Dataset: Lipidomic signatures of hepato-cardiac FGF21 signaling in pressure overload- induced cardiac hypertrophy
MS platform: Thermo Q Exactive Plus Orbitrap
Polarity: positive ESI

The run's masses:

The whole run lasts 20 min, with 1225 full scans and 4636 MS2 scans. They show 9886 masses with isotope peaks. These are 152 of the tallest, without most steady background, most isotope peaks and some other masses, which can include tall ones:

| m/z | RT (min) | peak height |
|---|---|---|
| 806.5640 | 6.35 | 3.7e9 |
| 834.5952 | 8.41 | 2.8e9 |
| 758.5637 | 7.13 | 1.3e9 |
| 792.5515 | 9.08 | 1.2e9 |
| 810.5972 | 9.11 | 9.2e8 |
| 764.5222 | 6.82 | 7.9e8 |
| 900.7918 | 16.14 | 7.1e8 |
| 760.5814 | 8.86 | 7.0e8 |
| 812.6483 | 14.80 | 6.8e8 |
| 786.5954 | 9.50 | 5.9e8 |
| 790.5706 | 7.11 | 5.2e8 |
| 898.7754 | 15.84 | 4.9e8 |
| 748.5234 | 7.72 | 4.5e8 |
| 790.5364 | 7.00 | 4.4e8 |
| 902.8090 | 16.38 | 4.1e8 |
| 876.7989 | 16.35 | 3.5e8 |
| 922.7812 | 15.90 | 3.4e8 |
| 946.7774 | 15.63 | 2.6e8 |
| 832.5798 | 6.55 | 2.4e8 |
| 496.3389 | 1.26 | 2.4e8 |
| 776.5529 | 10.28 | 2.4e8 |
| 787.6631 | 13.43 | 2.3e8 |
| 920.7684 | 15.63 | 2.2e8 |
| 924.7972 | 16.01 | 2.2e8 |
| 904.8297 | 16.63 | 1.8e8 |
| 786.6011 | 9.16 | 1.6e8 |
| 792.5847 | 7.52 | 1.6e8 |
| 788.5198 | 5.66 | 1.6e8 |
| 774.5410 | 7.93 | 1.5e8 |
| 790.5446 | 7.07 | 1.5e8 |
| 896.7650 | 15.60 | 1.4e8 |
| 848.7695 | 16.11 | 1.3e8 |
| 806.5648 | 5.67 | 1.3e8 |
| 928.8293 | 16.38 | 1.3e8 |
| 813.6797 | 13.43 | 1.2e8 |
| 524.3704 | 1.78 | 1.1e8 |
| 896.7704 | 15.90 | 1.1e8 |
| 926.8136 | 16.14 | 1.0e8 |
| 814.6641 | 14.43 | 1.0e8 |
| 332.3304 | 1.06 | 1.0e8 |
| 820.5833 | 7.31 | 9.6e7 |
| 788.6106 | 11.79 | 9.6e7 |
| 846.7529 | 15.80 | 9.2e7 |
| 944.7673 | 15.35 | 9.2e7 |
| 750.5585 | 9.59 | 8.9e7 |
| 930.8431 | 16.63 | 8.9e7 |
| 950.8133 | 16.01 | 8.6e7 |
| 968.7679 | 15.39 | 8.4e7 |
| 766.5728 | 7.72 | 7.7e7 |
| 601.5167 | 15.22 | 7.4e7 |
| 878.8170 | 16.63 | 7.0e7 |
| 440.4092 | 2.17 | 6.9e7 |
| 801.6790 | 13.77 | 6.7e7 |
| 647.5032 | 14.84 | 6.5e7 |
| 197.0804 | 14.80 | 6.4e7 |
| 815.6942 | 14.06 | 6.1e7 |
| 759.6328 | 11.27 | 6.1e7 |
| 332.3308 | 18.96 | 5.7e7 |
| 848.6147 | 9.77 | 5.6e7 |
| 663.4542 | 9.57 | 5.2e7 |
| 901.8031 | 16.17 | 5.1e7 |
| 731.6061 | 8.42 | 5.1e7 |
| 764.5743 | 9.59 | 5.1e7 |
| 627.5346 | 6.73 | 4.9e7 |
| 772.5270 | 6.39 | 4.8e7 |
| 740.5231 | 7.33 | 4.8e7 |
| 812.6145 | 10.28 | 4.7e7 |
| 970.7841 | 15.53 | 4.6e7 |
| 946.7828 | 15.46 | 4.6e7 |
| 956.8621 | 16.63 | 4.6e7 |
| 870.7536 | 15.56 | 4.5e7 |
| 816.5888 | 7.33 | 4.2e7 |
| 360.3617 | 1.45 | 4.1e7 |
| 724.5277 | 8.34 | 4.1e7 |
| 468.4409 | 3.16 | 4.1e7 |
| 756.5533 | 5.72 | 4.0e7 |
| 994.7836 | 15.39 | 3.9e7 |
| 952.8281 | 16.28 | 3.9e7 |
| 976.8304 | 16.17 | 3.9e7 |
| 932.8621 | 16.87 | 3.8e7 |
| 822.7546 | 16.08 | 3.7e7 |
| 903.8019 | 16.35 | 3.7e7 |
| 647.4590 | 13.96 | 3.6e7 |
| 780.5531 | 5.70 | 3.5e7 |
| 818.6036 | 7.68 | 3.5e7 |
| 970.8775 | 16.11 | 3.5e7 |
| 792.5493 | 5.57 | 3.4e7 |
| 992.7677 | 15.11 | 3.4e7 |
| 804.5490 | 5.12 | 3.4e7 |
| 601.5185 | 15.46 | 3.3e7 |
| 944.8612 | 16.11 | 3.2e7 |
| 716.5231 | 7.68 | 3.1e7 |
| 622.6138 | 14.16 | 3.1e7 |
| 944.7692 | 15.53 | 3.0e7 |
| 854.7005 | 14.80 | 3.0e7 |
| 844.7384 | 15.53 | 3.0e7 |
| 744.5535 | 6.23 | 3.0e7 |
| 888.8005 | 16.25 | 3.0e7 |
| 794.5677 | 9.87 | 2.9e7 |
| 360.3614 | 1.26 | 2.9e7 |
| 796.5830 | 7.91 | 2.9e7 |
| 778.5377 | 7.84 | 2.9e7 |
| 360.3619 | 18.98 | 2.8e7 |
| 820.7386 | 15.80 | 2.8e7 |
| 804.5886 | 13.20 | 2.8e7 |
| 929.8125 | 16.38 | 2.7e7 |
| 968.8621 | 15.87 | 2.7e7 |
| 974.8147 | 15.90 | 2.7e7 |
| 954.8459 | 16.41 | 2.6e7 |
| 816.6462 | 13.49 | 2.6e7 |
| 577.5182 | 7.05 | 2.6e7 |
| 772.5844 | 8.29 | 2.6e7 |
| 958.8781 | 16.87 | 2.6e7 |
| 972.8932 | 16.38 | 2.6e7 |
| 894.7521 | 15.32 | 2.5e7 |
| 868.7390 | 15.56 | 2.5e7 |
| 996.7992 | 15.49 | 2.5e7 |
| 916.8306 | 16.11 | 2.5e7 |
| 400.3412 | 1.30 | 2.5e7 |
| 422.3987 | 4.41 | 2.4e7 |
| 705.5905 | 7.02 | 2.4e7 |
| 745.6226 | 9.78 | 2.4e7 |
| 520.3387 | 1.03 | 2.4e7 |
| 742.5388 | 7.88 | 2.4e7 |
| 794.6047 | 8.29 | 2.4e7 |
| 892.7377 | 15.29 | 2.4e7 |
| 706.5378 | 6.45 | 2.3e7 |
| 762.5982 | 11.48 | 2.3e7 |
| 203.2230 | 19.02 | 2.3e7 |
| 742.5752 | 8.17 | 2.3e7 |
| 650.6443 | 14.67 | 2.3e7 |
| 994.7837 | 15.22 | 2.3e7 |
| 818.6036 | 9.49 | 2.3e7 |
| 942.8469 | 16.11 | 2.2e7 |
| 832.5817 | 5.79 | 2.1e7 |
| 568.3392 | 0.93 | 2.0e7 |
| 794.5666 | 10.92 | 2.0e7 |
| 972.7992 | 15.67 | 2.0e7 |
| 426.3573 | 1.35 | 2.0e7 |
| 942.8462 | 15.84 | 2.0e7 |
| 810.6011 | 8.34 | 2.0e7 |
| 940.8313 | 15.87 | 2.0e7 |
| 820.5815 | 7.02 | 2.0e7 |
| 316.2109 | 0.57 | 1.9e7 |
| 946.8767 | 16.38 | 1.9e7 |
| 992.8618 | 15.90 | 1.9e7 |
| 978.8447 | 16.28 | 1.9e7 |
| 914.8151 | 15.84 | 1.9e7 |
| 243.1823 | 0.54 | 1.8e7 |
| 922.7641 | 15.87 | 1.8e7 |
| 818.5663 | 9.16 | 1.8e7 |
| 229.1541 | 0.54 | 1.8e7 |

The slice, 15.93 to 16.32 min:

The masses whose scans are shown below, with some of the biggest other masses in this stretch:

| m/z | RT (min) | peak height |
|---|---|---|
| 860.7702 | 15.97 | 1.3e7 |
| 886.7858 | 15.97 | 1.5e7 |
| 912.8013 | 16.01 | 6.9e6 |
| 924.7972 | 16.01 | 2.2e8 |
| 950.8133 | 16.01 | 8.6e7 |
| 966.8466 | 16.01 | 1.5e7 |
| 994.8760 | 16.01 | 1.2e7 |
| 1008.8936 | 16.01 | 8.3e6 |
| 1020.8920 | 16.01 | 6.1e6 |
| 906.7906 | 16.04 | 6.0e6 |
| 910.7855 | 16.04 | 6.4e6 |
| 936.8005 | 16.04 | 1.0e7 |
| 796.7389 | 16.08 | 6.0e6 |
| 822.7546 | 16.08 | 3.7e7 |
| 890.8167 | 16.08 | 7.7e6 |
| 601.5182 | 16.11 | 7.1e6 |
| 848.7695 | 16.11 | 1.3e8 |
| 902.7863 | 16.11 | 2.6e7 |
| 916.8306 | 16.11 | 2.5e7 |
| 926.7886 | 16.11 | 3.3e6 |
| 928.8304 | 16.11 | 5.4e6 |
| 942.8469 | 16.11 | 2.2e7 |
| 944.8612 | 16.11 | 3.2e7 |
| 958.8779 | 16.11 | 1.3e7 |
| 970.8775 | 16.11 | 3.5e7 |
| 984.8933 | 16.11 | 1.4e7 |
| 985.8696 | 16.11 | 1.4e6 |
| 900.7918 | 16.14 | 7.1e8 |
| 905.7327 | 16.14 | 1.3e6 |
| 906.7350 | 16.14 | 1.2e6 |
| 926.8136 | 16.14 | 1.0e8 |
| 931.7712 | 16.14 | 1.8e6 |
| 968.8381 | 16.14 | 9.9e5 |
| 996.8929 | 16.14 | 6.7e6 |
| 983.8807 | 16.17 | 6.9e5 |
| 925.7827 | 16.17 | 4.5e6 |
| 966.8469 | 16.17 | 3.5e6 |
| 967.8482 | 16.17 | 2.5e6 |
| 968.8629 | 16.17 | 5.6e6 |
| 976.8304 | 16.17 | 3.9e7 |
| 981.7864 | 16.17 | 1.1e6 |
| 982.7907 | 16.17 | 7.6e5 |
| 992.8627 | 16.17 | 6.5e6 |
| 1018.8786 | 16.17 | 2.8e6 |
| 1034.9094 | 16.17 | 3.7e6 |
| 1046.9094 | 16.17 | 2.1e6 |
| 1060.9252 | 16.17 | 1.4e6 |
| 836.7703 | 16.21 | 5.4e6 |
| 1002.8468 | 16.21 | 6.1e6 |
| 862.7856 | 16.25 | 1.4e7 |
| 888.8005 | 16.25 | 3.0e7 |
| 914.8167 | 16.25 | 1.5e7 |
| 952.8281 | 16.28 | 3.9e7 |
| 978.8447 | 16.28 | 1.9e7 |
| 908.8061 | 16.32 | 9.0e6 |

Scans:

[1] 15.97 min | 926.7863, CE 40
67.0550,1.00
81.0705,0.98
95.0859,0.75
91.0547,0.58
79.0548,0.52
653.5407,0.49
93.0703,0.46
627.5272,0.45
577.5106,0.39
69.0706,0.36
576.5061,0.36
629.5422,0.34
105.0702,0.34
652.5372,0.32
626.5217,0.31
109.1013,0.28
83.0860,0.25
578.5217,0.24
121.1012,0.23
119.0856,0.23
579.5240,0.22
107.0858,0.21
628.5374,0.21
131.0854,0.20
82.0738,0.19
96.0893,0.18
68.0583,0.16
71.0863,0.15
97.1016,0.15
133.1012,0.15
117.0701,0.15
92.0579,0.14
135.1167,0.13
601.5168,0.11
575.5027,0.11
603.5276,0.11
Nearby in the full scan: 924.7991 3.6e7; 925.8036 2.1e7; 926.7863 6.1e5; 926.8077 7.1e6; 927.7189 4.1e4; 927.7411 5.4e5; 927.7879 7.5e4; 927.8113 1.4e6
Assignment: By mass alone: 135.1167 C10H15+, 133.1012 C10H13+, 131.0854 C10H11+, 121.1012 C9H13+, 119.0856 C9H11+, 117.0701 C9H9+, 109.1013 C8H13+, 107.0858 C8H11+, 105.0702 C8H9+, 97.1016 C7H13+, 95.0859 C7H11+, 93.0703 C7H9+, 91.0547 C7H7+, 83.0860 C6H11+, 81.0705 C6H9+, 79.0548 C6H7+, 71.0863 C5H11+, 69.0706 C5H9+, 67.0550 C5H7+. Often a marker: 91.0547 (benzyl or tropylium); isomers are possible. The spectrum may be mixed.

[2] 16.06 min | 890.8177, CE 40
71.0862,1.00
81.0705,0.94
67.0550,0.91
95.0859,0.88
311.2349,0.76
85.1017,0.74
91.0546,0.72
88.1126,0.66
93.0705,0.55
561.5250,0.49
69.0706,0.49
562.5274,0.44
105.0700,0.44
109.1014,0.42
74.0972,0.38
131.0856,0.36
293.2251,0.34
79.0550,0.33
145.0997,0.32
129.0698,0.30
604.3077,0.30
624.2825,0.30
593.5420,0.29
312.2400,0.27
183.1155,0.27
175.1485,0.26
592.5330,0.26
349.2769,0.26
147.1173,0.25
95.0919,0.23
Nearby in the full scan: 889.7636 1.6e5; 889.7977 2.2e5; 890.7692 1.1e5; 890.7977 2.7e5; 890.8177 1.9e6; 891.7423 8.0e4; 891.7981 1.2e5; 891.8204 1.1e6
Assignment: Tentative composition C56H108NO6+. (p = 0.76).
Peak formulas, by exact mass:
67.0550 C5H7+
69.0706 C5H9+
71.0862 C5H11+
79.0550 C6H7+
81.0705 C6H9+
85.1017 C6H13+
91.0546 C7H7+
93.0705 C7H9+
95.0859 C7H11+
105.0700 C8H9+
109.1014 C8H13+
129.0698 C10H9+
131.0856 C10H11+
147.1173 C11H15+
175.1485 C13H19+
561.5250 C37H69O3+
592.5330 C37H70NO4+

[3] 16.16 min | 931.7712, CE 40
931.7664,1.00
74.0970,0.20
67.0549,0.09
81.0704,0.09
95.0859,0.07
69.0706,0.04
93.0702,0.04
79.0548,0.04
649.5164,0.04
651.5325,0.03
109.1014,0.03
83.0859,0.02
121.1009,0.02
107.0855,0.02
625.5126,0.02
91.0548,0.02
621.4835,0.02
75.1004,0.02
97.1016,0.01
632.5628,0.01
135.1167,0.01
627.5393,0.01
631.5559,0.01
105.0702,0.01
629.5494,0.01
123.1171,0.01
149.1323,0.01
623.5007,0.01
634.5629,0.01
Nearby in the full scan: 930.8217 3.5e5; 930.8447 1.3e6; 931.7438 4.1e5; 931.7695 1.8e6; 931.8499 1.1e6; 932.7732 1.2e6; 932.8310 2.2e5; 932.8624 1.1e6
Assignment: By mass alone: 135.1167 C10H15+, 121.1009 C9H13+, 109.1014 C8H13+, 107.0855 C8H11+, 105.0702 C8H9+, 97.1016 C7H13+, 95.0859 C7H11+, 93.0702 C7H9+, 91.0548 C7H7+, 83.0859 C6H11+, 81.0704 C6H9+, 79.0548 C6H7+, 74.0970 C4H12N+, 69.0706 C5H9+, 67.0549 C5H7+.

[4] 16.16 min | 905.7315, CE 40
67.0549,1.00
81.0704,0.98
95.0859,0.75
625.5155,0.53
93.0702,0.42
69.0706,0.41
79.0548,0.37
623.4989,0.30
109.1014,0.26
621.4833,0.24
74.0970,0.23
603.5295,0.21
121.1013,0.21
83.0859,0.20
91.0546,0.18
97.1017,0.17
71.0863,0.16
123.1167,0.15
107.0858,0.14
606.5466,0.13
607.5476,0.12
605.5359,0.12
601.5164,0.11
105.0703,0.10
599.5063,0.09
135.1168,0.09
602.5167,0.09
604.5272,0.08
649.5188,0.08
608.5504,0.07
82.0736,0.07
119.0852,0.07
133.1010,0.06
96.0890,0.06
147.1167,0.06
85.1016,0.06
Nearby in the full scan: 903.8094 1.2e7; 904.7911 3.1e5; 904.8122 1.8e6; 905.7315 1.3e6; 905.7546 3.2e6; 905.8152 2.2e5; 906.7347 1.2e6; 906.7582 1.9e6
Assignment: By mass alone: 147.1167 C11H15+, 135.1168 C10H15+, 133.1010 C10H13+, 123.1167 C9H15+, 121.1013 C9H13+, 119.0852 C9H11+, 109.1014 C8H13+, 107.0858 C8H11+, 105.0703 C8H9+, 97.1017 C7H13+, 95.0859 C7H11+, 93.0702 C7H9+, 91.0546 C7H7+, 85.1016 C6H13+, 83.0859 C6H11+, 81.0704 C6H9+, 79.0548 C6H7+, 74.0970 C4H12N+, 71.0863 C5H11+, 69.0706 C5H9+, 67.0549 C5H7+. Often a marker: 91.0546 (benzyl or tropylium); isomers are possible. The spectrum may be mixed.

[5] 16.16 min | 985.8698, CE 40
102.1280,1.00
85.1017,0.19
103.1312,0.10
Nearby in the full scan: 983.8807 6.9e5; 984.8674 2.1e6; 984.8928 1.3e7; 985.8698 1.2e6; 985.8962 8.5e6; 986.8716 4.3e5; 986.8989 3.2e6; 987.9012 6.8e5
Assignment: By mass alone: 102.1280 C6H16N+, 85.1017 C6H13+. The spectrum may be mixed.

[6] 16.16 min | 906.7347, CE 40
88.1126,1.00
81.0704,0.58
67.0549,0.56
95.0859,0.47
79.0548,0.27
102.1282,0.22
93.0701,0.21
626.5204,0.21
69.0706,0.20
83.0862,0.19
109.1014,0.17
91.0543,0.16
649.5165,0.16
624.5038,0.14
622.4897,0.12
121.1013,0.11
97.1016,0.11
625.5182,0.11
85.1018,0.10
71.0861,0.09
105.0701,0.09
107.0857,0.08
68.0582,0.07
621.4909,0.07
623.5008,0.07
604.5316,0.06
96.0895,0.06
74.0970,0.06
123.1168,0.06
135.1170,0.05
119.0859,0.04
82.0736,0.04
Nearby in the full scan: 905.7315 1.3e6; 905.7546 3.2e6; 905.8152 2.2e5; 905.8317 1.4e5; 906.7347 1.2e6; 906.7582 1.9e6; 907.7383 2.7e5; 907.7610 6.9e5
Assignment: By mass alone: 135.1170 C10H15+, 123.1168 C9H15+, 121.1013 C9H13+, 109.1014 C8H13+, 107.0857 C8H11+, 105.0701 C8H9+, 102.1282 C6H16N+, 97.1016 C7H13+, 95.0859 C7H11+, 93.0701 C7H9+, 91.0543 C7H7+, 88.1126 C5H14N+, 85.1018 C6H13+, 83.0862 C6H11+, 81.0704 C6H9+, 79.0548 C6H7+, 74.0970 C4H12N+, 71.0861 C5H11+, 69.0706 C5H9+, 67.0549 C5H7+. Often a marker: 91.0543 (benzyl or tropylium); isomers are possible. The spectrum may be mixed.

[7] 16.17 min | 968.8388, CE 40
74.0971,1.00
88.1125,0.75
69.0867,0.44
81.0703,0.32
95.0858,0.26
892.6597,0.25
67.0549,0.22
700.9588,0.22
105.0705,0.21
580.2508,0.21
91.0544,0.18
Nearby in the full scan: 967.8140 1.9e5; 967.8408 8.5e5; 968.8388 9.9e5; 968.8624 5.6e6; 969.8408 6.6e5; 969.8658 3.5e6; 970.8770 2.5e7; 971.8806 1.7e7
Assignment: By mass alone: 105.0705 C8H9+, 95.0858 C7H11+, 91.0544 C7H7+, 88.1125 C5H14N+, 81.0703 C6H9+, 74.0971 C4H12N+, 67.0549 C5H7+. Often a marker: 91.0544 (benzyl or tropylium); isomers are possible. The spectrum may be mixed.

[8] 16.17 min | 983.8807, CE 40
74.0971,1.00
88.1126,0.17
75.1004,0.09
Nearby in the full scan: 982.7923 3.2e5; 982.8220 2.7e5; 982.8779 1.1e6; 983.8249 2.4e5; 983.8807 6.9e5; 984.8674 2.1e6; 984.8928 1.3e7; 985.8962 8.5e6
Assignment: By mass alone: 88.1126 C5H14N+, 74.0971 C4H12N+.

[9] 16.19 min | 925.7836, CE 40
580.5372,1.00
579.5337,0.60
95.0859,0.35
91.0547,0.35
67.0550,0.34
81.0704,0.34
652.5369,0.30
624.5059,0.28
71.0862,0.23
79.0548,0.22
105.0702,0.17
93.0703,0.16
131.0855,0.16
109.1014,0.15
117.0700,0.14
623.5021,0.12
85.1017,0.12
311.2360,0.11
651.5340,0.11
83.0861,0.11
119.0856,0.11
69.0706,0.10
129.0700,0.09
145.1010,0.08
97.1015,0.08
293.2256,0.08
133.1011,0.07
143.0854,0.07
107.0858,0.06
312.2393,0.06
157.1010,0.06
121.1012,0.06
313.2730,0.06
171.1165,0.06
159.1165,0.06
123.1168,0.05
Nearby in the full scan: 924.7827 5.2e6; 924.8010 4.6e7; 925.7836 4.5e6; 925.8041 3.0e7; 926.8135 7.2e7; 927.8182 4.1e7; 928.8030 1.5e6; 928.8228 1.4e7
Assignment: By mass alone: 159.1165 C12H15+, 157.1010 C12H13+, 145.1010 C11H13+, 143.0854 C11H11+, 133.1011 C10H13+, 131.0855 C10H11+, 129.0700 C10H9+, 123.1168 C9H15+, 121.1012 C9H13+, 119.0856 C9H11+, 117.0700 C9H9+, 109.1014 C8H13+, 107.0858 C8H11+, 105.0702 C8H9+, 97.1015 C7H13+, 95.0859 C7H11+, 93.0703 C7H9+, 91.0547 C7H7+, 85.1017 C6H13+, 83.0861 C6H11+, 81.0704 C6H9+, 79.0548 C6H7+, 71.0862 C5H11+, 69.0706 C5H9+, 67.0550 C5H7+. Often a marker: 91.0547 (benzyl or tropylium); isomers are possible. The spectrum may be mixed.

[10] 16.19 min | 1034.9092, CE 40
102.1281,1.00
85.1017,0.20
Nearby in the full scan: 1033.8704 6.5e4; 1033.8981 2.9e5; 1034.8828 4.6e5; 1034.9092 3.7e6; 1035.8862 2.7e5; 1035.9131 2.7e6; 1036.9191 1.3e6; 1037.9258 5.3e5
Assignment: Tentative composition C67H120NO6+. (p = 0.80).
Peak formulas, by exact mass:
85.1017 C6H13+

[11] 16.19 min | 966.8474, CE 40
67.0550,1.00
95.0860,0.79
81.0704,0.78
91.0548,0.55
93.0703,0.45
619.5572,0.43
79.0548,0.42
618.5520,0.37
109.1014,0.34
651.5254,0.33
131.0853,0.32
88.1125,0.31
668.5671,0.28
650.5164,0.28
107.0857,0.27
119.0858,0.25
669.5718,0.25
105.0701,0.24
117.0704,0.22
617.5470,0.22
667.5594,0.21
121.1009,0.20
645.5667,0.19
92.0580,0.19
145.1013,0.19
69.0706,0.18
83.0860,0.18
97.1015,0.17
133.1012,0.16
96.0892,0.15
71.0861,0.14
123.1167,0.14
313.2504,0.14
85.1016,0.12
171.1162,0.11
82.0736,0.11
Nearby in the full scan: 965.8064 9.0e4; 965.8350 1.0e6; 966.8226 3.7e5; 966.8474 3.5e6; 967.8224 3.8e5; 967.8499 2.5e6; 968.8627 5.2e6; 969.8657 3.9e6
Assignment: Ion formula C62H112NO6+; adduct and structure open. (p = 0.97). Class: Glycerolipids.
Peak formulas, by exact mass:
67.0550 C5H7+
69.0706 C5H9+
71.0861 C5H11+
79.0548 C6H7+
81.0704 C6H9+
83.0860 C6H11+
85.1016 C6H13+
91.0548 C7H7+
93.0703 C7H9+
95.0860 C7H11+
97.1015 C7H13+
105.0701 C8H9+
107.0857 C8H11+
109.1014 C8H13+
117.0704 C9H9+
119.0858 C9H11+
121.1009 C9H13+
123.1167 C9H15+
131.0853 C10H11+
133.1012 C10H13+
145.1013 C11H13+
619.5572 C39H73NO4+•
651.5254 C42H69NO4+•
667.5594 C43H73NO4+•
668.5671 C43H74NO4+
669.5718 C43H75NO4+•

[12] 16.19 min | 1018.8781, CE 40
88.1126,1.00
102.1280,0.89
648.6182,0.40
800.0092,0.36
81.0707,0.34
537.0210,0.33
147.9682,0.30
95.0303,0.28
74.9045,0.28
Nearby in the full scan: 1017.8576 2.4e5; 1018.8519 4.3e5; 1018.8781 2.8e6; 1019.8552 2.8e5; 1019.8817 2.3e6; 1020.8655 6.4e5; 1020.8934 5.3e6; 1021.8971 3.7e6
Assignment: Tentative composition C66H116NO6+. (p = 0.71). Class: Glycerolipids.
Peak formulas, by exact mass:
81.0707 C6H9+
648.6182 C46H80O+•

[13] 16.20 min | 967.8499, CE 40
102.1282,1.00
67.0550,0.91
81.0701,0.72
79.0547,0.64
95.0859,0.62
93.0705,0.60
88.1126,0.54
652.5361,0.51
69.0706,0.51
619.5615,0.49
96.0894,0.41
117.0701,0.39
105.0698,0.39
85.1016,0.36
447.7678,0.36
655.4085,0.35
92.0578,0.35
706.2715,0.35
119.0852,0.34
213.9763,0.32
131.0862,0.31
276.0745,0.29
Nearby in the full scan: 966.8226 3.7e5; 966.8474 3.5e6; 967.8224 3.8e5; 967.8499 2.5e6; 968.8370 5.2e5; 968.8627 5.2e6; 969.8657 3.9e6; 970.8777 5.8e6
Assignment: Tentative composition C62H112NO6+. (p = 0.84) Class: Glycerolipids. The selected precursor is its M+1 isotope peak.

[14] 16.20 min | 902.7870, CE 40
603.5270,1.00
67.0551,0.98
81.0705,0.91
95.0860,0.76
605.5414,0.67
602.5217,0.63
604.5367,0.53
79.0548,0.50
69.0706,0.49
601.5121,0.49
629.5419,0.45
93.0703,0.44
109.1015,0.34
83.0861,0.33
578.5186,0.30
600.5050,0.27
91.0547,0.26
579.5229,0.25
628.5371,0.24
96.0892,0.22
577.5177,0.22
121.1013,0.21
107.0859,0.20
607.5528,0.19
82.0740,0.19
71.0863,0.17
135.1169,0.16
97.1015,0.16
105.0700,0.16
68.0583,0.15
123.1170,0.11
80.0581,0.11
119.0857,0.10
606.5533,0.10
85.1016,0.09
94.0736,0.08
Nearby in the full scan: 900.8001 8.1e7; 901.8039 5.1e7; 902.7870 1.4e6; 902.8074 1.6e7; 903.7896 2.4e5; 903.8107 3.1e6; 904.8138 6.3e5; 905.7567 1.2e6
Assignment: By mass alone: 135.1169 C10H15+, 123.1170 C9H15+, 121.1013 C9H13+, 119.0857 C9H11+, 109.1015 C8H13+, 107.0859 C8H11+, 105.0700 C8H9+, 97.1015 C7H13+, 95.0860 C7H11+, 93.0703 C7H9+, 91.0547 C7H7+, 85.1016 C6H13+, 83.0861 C6H11+, 81.0705 C6H9+, 79.0548 C6H7+, 71.0863 C5H11+, 69.0706 C5H9+, 67.0551 C5H7+. Often a marker: 91.0547 (benzyl or tropylium); isomers are possible. The spectrum may be mixed.

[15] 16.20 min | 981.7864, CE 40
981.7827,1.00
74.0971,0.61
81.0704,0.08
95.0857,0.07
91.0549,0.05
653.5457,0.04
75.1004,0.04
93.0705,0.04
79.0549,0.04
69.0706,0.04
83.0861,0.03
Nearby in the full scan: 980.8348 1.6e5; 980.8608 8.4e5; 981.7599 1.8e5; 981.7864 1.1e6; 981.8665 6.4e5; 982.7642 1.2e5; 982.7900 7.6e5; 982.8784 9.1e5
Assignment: By mass alone: 95.0857 C7H11+, 93.0705 C7H9+, 91.0549 C7H7+, 83.0861 C6H11+, 81.0704 C6H9+, 79.0549 C6H7+, 74.0971 C4H12N+, 69.0706 C5H9+.

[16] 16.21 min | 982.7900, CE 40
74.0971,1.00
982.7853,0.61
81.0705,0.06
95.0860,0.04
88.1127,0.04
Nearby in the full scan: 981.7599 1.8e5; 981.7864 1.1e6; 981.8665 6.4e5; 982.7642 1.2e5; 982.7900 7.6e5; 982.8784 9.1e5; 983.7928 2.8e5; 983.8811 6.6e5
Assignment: By mass alone: 81.0705 C6H9+, 74.0971 C4H12N+. The spectrum may be mixed.

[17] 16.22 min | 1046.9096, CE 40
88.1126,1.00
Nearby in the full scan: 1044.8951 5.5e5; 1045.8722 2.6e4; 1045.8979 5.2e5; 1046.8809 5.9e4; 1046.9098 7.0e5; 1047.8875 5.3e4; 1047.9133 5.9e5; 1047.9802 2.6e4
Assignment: Tentative composition C68H120NO6+. (p = 0.79)

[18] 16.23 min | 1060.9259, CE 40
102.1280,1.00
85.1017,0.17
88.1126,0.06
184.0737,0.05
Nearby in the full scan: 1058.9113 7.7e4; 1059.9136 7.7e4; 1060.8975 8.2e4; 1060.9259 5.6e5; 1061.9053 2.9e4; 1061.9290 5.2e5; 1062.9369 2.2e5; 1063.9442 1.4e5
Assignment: Tentative composition C69H122NO6+. This spectrum alone may not be enough to confirm it. (p = 0.81).
Peak formulas, by exact mass:
85.1017 C6H13+

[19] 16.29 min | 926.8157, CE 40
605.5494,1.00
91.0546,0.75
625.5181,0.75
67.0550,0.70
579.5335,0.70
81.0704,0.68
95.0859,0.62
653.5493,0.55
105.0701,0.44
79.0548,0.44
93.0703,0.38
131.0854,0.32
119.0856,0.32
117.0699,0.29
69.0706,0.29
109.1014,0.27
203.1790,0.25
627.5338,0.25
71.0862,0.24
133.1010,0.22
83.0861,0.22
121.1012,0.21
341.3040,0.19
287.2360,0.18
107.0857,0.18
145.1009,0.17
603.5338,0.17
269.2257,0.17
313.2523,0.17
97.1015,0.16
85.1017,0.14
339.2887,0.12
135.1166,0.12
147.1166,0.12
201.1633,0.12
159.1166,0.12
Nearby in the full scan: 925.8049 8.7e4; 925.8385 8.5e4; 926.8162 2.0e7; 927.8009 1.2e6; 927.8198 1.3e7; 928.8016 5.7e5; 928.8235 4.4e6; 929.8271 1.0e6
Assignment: [M+NH4]+ of TG 56:5, C59H104O6 (rule-based lipid annotation).
Peak formulas, by exact mass:
67.0550 C5H7+
69.0706 C5H9+
71.0862 C5H11+
79.0548 C6H7+
81.0704 C6H9+
83.0861 C6H11+
85.1017 C6H13+
91.0546 C7H7+
93.0703 C7H9+
95.0859 C7H11+
97.1015 C7H13+
105.0701 C8H9+
107.0857 C8H11+
109.1014 C8H13+
117.0699 C9H9+
119.0856 C9H11+
121.1012 C9H13+
131.0854 C10H11+
133.1010 C10H13+
135.1166 C10H15+
145.1009 C11H13+
147.1166 C11H15+
159.1166 C12H15+
201.1633 C15H21+
203.1790 C15H23+
269.2257 C20H29+
287.2360 C20H31O+
313.2523 C22H33O+
339.2887 C21H39O3+
341.3040 C21H41O3+
579.5335 C37H71O4+
603.5338 C39H71O4+
605.5494 C39H73O4+
625.5181 C41H69O4+
627.5338 C41H71O4+
653.5493 C43H73O4+

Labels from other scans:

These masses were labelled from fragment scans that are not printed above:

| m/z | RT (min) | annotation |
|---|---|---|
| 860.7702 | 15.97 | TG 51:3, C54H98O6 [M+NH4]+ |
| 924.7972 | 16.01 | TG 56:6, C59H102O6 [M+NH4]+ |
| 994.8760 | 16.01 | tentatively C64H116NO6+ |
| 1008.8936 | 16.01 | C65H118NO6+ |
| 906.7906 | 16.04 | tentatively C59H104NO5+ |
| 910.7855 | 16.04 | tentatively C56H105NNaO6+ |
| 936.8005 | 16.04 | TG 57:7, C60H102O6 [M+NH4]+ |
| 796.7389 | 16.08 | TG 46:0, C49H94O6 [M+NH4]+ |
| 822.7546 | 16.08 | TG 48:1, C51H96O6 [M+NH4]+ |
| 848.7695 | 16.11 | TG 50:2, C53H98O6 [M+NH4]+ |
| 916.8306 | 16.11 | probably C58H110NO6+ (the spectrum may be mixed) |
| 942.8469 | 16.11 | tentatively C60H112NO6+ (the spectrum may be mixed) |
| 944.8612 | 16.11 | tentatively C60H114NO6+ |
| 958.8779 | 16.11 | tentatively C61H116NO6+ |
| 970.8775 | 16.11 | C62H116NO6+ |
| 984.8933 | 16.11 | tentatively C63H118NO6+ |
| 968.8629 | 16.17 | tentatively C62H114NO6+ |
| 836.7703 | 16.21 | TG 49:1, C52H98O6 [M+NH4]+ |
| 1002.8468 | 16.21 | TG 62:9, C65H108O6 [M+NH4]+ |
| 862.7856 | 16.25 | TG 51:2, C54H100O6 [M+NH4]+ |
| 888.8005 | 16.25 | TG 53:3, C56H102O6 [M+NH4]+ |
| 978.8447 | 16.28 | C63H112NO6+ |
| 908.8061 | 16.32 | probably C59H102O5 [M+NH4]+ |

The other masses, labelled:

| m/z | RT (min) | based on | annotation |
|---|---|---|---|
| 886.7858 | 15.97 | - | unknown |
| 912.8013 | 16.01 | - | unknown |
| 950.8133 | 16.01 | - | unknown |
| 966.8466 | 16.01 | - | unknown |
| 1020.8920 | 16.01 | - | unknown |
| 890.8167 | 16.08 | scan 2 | tentatively C56H108NO6+ |
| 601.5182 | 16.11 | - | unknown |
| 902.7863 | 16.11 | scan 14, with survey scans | probably an isotope peak of 900.7918 |
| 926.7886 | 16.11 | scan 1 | unknown |
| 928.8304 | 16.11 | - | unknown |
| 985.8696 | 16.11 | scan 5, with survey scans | probably an isotope peak of 984.8675 |
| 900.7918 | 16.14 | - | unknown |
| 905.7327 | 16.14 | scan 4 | unknown |
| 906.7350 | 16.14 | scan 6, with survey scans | probably an isotope peak of 905.7327 |
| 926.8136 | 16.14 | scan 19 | TG 56:5, C59H104O6 [M+NH4]+ |
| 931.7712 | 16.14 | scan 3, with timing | probably [M+Na]+ of the molecule that gives 926.8136 (TG 56:5) |
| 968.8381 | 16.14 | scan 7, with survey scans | probably an isotope peak of 966.8469 |
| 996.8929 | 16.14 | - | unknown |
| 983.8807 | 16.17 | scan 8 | unknown |
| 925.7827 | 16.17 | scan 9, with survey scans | probably an isotope peak of 924.7794 |
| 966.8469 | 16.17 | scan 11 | C62H112NO6+ |
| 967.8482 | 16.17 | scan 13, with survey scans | probably an isotope peak of 966.8469 |
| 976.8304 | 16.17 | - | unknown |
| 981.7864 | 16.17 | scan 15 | unknown |
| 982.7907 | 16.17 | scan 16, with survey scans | probably an isotope peak of 981.7864 |
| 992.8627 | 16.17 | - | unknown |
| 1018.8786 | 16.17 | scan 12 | tentatively C66H116NO6+ |
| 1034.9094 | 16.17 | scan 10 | tentatively C67H120NO6+ |
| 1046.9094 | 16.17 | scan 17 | tentatively C68H120NO6+ |
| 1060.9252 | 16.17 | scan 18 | tentatively C69H122NO6+ |
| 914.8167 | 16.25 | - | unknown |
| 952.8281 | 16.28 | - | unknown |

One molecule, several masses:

- At 16.14 min, 2 masses probably come from one molecule, TG 56:5 (C59H104O6): 926.8136 [M+NH4]+ and 931.7712 [M+Na]+.